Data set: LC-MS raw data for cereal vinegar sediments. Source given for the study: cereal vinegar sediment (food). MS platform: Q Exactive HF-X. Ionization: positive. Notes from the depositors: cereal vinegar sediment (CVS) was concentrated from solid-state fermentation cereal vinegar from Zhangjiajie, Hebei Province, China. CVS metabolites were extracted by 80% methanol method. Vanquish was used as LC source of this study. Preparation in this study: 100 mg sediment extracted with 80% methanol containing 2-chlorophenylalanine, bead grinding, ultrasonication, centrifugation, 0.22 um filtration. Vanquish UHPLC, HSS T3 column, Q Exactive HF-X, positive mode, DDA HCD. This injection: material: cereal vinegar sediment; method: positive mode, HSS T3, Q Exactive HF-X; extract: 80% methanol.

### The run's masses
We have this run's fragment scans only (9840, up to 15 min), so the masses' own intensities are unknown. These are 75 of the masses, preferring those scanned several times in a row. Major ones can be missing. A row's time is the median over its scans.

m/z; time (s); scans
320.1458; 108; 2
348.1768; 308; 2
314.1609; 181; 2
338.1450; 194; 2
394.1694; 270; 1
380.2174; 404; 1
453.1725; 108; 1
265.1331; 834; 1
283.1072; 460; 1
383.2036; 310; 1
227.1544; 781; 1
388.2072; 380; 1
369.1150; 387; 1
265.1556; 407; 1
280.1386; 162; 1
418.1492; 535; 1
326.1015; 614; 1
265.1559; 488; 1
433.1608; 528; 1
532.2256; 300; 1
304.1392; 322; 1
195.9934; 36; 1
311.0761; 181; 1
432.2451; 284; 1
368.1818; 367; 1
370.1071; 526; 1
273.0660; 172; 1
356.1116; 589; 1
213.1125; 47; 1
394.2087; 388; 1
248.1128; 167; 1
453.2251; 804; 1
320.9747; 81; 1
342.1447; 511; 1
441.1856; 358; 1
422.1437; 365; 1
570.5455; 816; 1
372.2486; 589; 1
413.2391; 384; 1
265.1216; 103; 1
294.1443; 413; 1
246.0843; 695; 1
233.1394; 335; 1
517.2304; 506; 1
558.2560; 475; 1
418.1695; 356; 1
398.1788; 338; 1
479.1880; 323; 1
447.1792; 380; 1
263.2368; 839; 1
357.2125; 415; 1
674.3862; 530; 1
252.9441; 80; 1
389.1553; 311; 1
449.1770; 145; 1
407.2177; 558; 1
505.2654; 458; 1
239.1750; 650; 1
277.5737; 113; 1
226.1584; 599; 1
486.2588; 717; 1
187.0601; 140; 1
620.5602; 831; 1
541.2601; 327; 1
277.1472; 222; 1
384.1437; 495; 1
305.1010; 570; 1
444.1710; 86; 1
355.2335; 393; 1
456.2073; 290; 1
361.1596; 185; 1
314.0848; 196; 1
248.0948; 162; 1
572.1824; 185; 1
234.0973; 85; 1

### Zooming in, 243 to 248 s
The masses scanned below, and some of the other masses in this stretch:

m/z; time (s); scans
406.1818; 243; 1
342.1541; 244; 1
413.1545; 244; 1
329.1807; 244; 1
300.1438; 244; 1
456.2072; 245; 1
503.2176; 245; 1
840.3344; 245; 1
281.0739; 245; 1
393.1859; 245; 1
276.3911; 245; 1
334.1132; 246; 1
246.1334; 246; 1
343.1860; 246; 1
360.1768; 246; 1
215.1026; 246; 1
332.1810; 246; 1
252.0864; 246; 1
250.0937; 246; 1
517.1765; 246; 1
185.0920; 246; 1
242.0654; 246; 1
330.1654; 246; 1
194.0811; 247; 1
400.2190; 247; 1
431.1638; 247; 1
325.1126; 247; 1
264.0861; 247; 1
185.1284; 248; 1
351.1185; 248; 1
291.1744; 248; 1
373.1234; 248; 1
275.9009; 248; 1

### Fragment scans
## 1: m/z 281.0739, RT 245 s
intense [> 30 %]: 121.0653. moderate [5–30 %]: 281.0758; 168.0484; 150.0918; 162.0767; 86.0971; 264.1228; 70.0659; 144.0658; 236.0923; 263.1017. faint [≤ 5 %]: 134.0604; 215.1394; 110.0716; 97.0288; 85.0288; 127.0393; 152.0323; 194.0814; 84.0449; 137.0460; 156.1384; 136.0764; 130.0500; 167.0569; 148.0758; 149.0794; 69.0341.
Ion formula probably C10H14N2NaO6+. Another ion of the same compound would help confirm this. (p = 0.72).
Annotated peaks: 70.0659 = C4H8N+; 86.0971 = C5H12N+; 121.0653 = C8H9O+; 134.0604 = C8H8NO+; 144.0658 = C6H10NO3+; 150.0918 = C9H12NO+; 162.0767 = C6H12NO4+; 281.0758 = precursor

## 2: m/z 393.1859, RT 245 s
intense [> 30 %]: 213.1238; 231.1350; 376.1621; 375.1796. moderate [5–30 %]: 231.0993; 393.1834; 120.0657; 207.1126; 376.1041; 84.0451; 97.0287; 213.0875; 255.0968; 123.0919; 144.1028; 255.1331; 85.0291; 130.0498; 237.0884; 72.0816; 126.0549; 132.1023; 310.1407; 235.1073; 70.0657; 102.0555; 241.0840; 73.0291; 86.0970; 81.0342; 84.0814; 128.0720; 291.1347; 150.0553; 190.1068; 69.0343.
Ion formula probably C16H29N2O9+. A better scan would help confirm this. (p = 0.73).
Annotated peaks: 69.0343 = C4H5O+; 70.0657 = C4H8N+; 72.0816 = C4H10N+; 73.0291 = C3H5O2+; 81.0342 = C5H5O+; 84.0451 = C4H6NO+; 84.0814 = C5H10N+; 85.0291 = C4H5O2+; 86.0970 = C5H12N+; 97.0287 = C5H5O2+; 102.0555 = C4H8NO2+; 120.0657 = C4H10NO3+; 123.0919 = C7H11N2+; 126.0549 = C6H8NO2+; 128.0720 = C6H10NO2+; 130.0498 = C5H8NO3+; 132.1023 = C6H14NO2+; 144.1028 = C7H14NO2+; 150.0553 = C8H8NO2+; 213.0875 = C9H13N2O4+; 213.1238 = C10H17N2O3+; 231.0993 = C9H15N2O5+; 231.1350 = C10H19N2O4+; 291.1347 = C15H19N2O4+; 376.1621 = C16H26NO9+ (NH3 lost)

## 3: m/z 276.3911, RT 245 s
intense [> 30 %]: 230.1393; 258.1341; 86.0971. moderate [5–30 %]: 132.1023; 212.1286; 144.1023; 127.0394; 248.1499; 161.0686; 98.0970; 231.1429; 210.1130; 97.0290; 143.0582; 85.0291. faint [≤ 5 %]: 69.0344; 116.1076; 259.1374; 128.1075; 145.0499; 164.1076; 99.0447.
No confident formula. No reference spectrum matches.

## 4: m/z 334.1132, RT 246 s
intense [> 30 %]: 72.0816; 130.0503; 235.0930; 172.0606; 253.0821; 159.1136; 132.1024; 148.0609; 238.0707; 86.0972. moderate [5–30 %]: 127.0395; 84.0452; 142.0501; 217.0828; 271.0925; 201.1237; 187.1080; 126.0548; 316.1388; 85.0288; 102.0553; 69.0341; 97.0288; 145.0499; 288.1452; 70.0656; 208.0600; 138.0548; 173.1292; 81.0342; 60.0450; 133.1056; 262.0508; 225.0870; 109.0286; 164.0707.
Ion formula probably C13H20NO9+. (p = 0.51).
Annotated peaks: 60.0450 = C2H6NO+; 69.0341 = C4H5O+; 70.0656 = C4H8N+; 72.0816 = C4H10N+; 81.0342 = C5H5O+; 84.0452 = C4H6NO+; 85.0288 = C4H5O2+; 86.0972 = C5H12N+; 97.0288 = C5H5O2+; 102.0553 = C4H8NO2+; 109.0286 = C6H5O2+; 126.0548 = C6H8NO2+; 127.0395 = C6H7O3+; 130.0503 = C5H8NO3+; 132.1024 = C6H14NO2+; 138.0548 = C7H8NO2+; 142.0501 = C6H8NO3+; 145.0499 = C6H9O4+; 148.0609 = C5H10NO4+; 164.0707 = C9H10NO2+; 172.0606 = C7H10NO4+

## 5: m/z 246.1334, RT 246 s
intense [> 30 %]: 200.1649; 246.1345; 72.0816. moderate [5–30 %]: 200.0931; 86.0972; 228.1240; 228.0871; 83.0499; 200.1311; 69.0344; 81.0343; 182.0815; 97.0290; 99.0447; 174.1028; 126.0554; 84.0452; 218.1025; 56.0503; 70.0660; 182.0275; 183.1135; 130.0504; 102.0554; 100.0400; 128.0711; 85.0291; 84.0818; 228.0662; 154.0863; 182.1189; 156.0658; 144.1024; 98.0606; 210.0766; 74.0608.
The ion is C11H20NO5+. (p = 1.00). Class: Carboxylic acids and derivatives.
Annotated peaks: 56.0503 = C3H6N+; 69.0344 = C4H5O+; 70.0660 = C4H8N+; 72.0816 = C4H10N+; 74.0608 = C3H8NO+; 81.0343 = C5H5O+; 83.0499 = C5H7O+; 84.0452 = C4H6NO+; 84.0818 = C5H10N+; 85.0291 = C4H5O2+; 86.0972 = C5H12N+; 97.0290 = C5H5O2+; 98.0606 = C5H8NO+; 99.0447 = C5H7O2+; 100.0400 = C4H6NO2+; 102.0554 = C4H8NO2+; 126.0554 = C6H8NO2+; 128.0711 = C6H10NO2+; 130.0504 = C5H8NO3+; 144.1024 = C7H14NO2+; 154.0863 = C8H12NO2+ (C3H8O3 lost); 156.0658 = C7H10NO3+ (C4H10O2 lost); 182.0815 = C9H12NO3+; 182.1189 = C10H16NO2+ (CH2O2 + H2O lost); 200.0931 = C9H14NO4+ (C2H6O lost); 218.1025 = C9H16NO5+ (C2H4 lost); 228.1240 = C11H18NO4+ (H2O lost); 246.1345 = precursor

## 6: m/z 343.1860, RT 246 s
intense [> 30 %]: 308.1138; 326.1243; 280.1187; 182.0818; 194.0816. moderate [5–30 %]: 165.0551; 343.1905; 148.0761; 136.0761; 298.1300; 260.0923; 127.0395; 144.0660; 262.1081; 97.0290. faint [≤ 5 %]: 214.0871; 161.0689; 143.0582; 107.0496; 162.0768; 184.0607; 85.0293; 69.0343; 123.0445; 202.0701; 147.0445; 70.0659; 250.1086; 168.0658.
Losses from the precursor: C2H7N to 298.1300. Low-mass fragments fit 144.0660 C6H10NO3+, 136.0761 C8H10NO+, 127.0395 C6H7O3+, 97.0290 C5H5O2+. Commonly read as 136.0761 (tyrosine immonium), though other structures fit. No confident formula. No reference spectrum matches.

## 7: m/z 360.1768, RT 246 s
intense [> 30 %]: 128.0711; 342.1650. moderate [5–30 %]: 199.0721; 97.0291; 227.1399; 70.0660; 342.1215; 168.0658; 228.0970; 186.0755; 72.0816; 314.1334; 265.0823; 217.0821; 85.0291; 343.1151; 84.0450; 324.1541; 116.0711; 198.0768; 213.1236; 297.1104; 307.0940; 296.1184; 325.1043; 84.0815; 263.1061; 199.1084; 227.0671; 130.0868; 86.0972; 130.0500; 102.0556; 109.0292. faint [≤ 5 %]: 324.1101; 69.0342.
Ion formula probably C15H26N3O7+. Another ion of the same compound would help confirm this. (p = 0.79).
Annotated peaks: 69.0342 = C4H5O+; 70.0660 = C4H8N+; 72.0816 = C4H10N+; 84.0450 = C4H6NO+; 84.0815 = C5H10N+; 85.0291 = C4H5O2+; 86.0972 = C5H12N+; 97.0291 = C5H5O2+; 102.0556 = C4H8NO2+; 109.0292 = C6H5O2+; 116.0711 = C5H10NO2+; 128.0711 = C6H10NO2+; 130.0500 = C5H8NO3+; 130.0868 = C6H12NO2+; 168.0658 = C8H10NO3+; 198.0768 = C9H12NO4+; 199.0721 = C8H11N2O4+; 199.1084 = C9H15N2O3+; 213.1236 = C10H17N2O3+; 217.0821 = C8H13N2O5+; 227.0671 = C9H11N2O5+; 227.1399 = C11H19N2O3+; 265.0823 = C12H13N2O5+; 297.1104 = C13H17N2O6+

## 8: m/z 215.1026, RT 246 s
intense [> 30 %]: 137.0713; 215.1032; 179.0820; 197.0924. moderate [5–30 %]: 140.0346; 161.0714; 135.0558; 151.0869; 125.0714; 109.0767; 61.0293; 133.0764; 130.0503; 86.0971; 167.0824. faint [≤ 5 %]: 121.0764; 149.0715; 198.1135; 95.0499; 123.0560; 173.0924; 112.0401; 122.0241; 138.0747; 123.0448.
The ion is C9H15N2O4+. (p = 1.00). Class: Diazines.
Annotated peaks: 61.0293 = C2H5O2+; 86.0971 = C5H12N+; 109.0767 = C6H9N2+; 121.0764 = C7H9N2+ (C2H6O4 lost); 125.0714 = C6H9N2O+ (C3H6O3 lost); 130.0503 = C5H8NO3+ (C4H7NO lost); 133.0764 = C8H9N2+; 135.0558 = C7H7N2O+; 137.0713 = C7H9N2O+ (C2H6O3 lost); 140.0346 = C6H6NO3+ (C3H9NO lost); 151.0869 = C8H11N2O+ (CH2O2 + H2O lost); 161.0714 = C9H9N2O+ (3 H2O lost); 167.0824 = C8H11N2O2+ (CH4O2 lost); 179.0820 = C9H11N2O2+ (2 H2O lost); 197.0924 = C9H13N2O3+ (H2O lost); 215.1032 = precursor

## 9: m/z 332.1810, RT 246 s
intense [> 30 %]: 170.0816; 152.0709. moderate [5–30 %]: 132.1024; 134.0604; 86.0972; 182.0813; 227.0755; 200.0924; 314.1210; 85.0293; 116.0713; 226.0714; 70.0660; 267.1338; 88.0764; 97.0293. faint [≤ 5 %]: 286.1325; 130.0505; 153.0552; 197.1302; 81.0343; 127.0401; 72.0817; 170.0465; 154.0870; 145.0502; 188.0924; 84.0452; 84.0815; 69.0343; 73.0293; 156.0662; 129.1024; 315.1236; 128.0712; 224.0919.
Ion formula probably C14H26N3O6+. Another ion of the same compound would help confirm this. (p = 0.69).
Annotated peaks: 70.0660 = C4H8N+; 85.0293 = C4H5O2+; 86.0972 = C5H12N+; 88.0764 = C4H10NO+; 97.0293 = C5H5O2+; 116.0713 = C5H10NO2+; 130.0505 = C5H8NO3+; 132.1024 = C6H14NO2+; 134.0604 = C8H8NO+; 152.0709 = C8H10NO2+; 153.0552 = C8H9O3+; 170.0816 = C8H12NO3+; 182.0813 = C9H12NO3+; 200.0924 = C9H14NO4+

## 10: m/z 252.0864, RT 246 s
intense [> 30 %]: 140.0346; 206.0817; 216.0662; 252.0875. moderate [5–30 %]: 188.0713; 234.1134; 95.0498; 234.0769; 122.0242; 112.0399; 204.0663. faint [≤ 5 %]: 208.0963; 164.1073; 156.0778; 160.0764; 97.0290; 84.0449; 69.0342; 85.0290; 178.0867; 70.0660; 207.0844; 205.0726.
The ion is C12H14NO5+. (p = 0.99).
Annotated peaks: 95.0498 = C6H7O+; 112.0399 = C5H6NO2+; 122.0242 = C6H4NO2+; 140.0346 = C6H6NO3+; 188.0713 = C11H10NO2+ (CH2O2 + H2O lost); 204.0663 = C11H10NO3+ (CH4O2 lost); 206.0817 = C11H12NO3+ (CH2O2 lost); 216.0662 = C12H10NO3+ (2 H2O lost); 234.0769 = C12H12NO4+ (H2O lost); 252.0875 = precursor

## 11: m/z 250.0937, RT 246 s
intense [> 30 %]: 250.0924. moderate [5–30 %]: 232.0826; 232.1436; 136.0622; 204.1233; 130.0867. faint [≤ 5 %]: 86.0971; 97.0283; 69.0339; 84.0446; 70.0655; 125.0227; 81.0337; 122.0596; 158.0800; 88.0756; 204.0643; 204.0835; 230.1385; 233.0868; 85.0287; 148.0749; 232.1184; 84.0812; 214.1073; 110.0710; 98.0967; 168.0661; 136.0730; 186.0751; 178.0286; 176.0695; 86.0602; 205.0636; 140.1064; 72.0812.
Low-mass fragments fit 136.0622 C5H6N5+, 130.0867 C6H12NO2+, 98.0967 C6H12N+, 88.0756 C4H10NO+, 86.0971 C5H12N+, 86.0602 C4H8NO+, 85.0287 C4H5O2+, 84.0812 C5H10N+, 84.0446 C4H6NO+, 81.0337 C5H5O+, 72.0812 C4H10N+, 70.0655 C4H8N+, 69.0339 C4H5O+. Commonly read as 136.0622 (protonated adenine), 86.0971 (leucine or isoleucine immonium), though other structures fit. No confident formula. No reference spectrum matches.

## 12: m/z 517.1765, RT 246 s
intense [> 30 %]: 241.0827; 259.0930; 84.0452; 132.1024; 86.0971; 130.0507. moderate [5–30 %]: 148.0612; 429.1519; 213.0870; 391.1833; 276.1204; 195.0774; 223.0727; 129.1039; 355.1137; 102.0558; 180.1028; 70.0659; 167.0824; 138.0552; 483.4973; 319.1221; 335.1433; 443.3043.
Ion formula probably C20H29N4O12+. (p = 0.80).
Annotated peaks: 70.0659 = C4H8N+; 84.0452 = C4H6NO+; 86.0971 = C5H12N+; 102.0558 = C4H8NO2+; 130.0507 = C5H8NO3+; 132.1024 = C6H14NO2+; 138.0552 = C7H8NO2+; 148.0612 = C5H10NO4+; 167.0824 = C8H11N2O2+; 180.1028 = C10H14NO2+; 195.0774 = C9H11N2O3+; 213.0870 = C9H13N2O4+; 223.0727 = C10H11N2O4+; 241.0827 = C10H13N2O5+; 259.0930 = C10H15N2O6+; 276.1204 = C10H18N3O6+; 335.1433 = C8H23N4O10+; 429.1519 = C18H25N2O10+ (C2H4N2O2 lost)

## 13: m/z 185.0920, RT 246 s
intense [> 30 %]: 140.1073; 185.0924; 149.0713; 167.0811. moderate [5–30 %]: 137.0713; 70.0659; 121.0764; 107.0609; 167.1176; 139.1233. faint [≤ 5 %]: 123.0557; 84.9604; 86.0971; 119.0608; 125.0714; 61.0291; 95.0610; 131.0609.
Likely formula C8H12N2O3 ([M+H]+, ion C8H13N2O3+).

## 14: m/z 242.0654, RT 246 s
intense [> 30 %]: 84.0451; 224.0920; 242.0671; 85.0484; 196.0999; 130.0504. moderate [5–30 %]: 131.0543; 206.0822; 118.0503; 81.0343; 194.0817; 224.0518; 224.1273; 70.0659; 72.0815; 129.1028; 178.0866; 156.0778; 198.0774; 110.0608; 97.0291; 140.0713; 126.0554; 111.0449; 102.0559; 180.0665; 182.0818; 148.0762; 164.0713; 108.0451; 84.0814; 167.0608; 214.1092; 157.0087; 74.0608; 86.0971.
Low-mass fragments fit 140.0713 C7H10NO2+, 130.0504 C5H8NO3+, 126.0554 C6H8NO2+, 118.0503 C4H8NO3+, 111.0449 C6H7O2+, 110.0608 C6H8NO+, 108.0451 C6H6NO+, 102.0559 C4H8NO2+, 97.0291 C5H5O2+, 86.0971 C5H12N+, 84.0814 C5H10N+, 84.0451 C4H6NO+, 81.0343 C5H5O+, 74.0608 C3H8NO+, 72.0815 C4H10N+, 70.0659 C4H8N+. Commonly read as 84.0451 (glutamate or glutamine fragment), though other structures fit. No confident formula. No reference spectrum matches.

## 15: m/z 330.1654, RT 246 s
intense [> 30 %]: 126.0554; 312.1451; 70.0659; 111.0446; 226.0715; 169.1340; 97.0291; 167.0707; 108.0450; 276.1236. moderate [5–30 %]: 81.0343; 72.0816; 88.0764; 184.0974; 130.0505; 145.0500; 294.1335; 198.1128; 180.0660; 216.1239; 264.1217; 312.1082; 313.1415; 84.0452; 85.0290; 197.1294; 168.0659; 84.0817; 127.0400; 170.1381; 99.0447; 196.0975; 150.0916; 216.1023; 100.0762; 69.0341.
Losses from the precursor: NH3 to 313.1415. Low-mass fragments fit 169.1340 C9H17N2O+, 168.0659 C8H10NO3+, 150.0916 C9H12NO+, 145.0500 C6H9O4+, 130.0505 C5H8NO3+, 127.0400 C6H7O3+, 126.0554 C6H8NO2+, 111.0446 C6H7O2+, 108.0450 C6H6NO+, 100.0762 C5H10NO+, 99.0447 C5H7O2+, 97.0291 C5H5O2+, 88.0764 C4H10NO+, 85.0290 C4H5O2+, 84.0817 C5H10N+, 84.0452 C4H6NO+, 81.0343 C5H5O+, 72.0816 C4H10N+, 70.0659 C4H8N+, 69.0341 C4H5O+. Commonly read as 70.0659 (proline immonium), though other structures fit. No confident formula. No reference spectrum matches.

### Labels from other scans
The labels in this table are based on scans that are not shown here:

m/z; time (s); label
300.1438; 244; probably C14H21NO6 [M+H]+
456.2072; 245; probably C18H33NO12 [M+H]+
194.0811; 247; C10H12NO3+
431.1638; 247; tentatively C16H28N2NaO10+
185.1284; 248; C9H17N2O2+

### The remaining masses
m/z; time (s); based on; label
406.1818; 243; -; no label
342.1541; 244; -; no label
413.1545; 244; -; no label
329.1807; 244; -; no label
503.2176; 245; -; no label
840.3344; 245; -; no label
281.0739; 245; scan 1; tentatively C10H14N2NaO6+
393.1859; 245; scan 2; tentatively C16H29N2O9+
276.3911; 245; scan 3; no label
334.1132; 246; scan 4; tentatively C13H20NO9+
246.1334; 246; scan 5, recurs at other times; C11H20NO5+ (perhaps background, or a peak's tail)
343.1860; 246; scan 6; no label
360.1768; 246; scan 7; tentatively C15H26N3O7+
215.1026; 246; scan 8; C9H15N2O4+
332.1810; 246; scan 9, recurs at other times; tentatively C14H26N3O6+ (perhaps background, or a peak's tail)
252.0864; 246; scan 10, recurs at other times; C12H14NO5+ (perhaps background, or a peak's tail)
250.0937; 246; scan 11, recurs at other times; no label (perhaps background, or a peak's tail)
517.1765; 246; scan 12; tentatively C20H29N4O12+
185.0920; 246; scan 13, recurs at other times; probably C8H12N2O3 [M+H]+ (perhaps background, or a peak's tail)
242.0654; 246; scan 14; no label
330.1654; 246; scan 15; no label
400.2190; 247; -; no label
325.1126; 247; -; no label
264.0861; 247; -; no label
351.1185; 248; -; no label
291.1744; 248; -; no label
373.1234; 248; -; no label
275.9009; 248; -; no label